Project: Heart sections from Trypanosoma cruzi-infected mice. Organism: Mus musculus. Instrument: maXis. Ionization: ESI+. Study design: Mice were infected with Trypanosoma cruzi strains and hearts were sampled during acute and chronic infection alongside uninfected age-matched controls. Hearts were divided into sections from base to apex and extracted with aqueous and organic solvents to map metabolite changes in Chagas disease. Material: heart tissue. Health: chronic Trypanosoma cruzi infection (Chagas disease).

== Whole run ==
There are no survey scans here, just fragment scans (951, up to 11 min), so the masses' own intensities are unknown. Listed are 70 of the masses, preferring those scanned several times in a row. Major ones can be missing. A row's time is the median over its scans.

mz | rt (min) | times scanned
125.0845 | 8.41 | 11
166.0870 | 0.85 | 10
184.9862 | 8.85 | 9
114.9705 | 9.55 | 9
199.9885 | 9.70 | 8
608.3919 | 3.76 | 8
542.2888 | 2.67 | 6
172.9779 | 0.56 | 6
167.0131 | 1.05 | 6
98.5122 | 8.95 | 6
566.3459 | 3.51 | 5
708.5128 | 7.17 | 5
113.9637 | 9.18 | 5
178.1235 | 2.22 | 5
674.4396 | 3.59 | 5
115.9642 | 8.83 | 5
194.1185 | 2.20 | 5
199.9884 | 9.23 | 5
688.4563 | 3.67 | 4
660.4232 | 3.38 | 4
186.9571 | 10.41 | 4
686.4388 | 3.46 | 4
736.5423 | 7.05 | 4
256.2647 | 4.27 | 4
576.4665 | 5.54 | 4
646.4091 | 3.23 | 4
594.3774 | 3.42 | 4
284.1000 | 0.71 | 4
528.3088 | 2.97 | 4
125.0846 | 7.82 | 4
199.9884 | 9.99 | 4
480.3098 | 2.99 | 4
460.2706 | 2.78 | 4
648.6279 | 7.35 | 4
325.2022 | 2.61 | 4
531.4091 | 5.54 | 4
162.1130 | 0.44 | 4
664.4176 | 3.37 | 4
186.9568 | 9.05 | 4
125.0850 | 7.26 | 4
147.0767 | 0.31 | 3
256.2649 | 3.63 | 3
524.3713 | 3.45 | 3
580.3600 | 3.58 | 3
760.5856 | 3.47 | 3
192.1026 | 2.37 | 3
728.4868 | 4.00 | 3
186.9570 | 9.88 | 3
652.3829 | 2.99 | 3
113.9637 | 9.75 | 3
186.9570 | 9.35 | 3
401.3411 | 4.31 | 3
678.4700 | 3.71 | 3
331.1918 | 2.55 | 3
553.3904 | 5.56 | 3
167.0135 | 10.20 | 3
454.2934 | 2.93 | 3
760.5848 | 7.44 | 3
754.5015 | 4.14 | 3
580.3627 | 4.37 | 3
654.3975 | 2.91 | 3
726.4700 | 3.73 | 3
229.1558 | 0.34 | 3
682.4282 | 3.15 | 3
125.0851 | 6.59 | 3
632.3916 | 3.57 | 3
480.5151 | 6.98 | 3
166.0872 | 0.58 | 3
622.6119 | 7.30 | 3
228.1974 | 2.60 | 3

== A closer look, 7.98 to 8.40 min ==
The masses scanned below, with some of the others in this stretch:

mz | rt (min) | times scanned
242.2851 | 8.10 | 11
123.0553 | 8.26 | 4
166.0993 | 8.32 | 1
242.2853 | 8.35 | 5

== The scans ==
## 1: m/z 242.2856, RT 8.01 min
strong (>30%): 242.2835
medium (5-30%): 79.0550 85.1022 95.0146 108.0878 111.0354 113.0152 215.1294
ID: Tentative composition C16H36N+. A better scan would help confirm this.

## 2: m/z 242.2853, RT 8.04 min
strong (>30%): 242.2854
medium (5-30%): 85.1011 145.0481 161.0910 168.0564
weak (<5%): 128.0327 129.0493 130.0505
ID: Tentative composition C16H36N+.

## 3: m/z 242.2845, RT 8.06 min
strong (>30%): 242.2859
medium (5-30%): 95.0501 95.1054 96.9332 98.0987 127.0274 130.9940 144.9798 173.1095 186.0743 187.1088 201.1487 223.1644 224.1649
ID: Tentative composition C16H36N+.

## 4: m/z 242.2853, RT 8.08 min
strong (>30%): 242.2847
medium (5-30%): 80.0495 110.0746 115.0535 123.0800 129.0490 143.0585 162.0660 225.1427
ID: The ion is C16H36N+. A better scan would help confirm this.

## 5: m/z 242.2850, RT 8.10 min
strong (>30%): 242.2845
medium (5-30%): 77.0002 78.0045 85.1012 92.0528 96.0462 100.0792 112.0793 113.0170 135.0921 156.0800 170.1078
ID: Tentative composition C16H36N+.

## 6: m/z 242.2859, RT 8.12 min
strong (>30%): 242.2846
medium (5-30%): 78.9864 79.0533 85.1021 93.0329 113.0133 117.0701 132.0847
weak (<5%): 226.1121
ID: Tentative composition C16H36N+. A better scan would help confirm this.

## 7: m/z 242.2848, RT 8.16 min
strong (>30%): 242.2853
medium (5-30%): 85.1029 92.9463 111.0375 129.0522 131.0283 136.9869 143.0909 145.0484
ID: Tentative composition C16H36N+.

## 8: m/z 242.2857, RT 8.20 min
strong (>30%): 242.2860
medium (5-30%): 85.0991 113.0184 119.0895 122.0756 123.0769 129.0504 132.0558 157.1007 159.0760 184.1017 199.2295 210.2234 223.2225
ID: The ion is C16H36N+. A better scan would help confirm this.

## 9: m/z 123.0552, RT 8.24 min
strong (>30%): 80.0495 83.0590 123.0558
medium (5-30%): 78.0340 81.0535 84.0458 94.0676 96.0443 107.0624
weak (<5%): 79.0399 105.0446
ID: [M+H]+ of C6H6N2O, probably Nicotinamide, NC(=O)c1cccnc1. Likely class: Pyridines and derivatives.
Candidates for C6H6N2O [M+H]+, with the chance of each:
0.87 Nicotinamide, NC(=O)c1cccnc1
0.06 Isonicotinamide, NC(=O)c1ccncc1
0.07 something else
Peak assignments:
78.0340 C5H4N+ (CH3NO lost)
80.0495 C5H6N+ (HNCO lost)
96.0443 C5H6NO+ (HCN lost)
105.0446 C6H5N2+ (H2O lost)
123.0558 precursor

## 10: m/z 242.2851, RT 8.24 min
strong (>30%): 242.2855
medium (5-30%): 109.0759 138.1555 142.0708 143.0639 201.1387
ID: Tentative composition C16H36N+.

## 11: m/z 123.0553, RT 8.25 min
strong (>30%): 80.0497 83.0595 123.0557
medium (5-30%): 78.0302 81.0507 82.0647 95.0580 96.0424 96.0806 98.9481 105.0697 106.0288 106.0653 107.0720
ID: [M+H]+ of C6H6N2O, probably Nicotinamide, NC(=O)c1cccnc1. Likely class: Pyridines and derivatives. A better scan would help confirm this.
Candidates for C6H6N2O [M+H]+, with the chance of each:
0.83 Nicotinamide, NC(=O)c1cccnc1
0.05 Isonicotinamide, NC(=O)c1ccncc1
0.12 something else
Peak assignments:
80.0497 C5H6N+ (HNCO lost)
106.0288 C6H4NO+ (NH3 lost)
123.0557 precursor

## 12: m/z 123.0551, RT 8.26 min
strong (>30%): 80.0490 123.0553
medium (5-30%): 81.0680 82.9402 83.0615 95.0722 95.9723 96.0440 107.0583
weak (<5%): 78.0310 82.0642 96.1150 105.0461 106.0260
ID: [M+H]+ of C6H6N2O, probably Nicotinamide, NC(=O)c1cccnc1. A better scan would help confirm this.
Candidates for C6H6N2O [M+H]+, with the chance of each:
0.83 Nicotinamide, NC(=O)c1cccnc1
0.05 Isonicotinamide, NC(=O)c1ccncc1
0.12 something else
Peak assignments:
80.0490 C5H6N+ (HNCO lost)
96.0440 C5H6NO+ (HCN lost)
123.0553 precursor

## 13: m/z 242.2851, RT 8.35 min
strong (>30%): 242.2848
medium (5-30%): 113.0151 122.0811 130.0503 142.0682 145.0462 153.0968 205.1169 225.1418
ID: Tentative composition C16H36N+.

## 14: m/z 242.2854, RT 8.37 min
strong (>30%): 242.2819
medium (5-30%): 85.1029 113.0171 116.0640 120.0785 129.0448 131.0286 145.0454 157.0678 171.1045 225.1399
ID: Tentative composition C16H36N+. A better scan would help confirm this.

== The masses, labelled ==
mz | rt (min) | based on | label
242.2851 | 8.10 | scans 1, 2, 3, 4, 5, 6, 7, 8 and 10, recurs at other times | tentatively C16H36N+ (perhaps background, or a peak's tail)
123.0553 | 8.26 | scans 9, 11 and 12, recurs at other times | likely Nicotinamide, C6H6N2O [M+H]+ (perhaps background, or a peak's tail)
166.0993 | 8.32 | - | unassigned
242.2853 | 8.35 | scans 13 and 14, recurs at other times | tentatively C16H36N+ (perhaps background, or a peak's tail)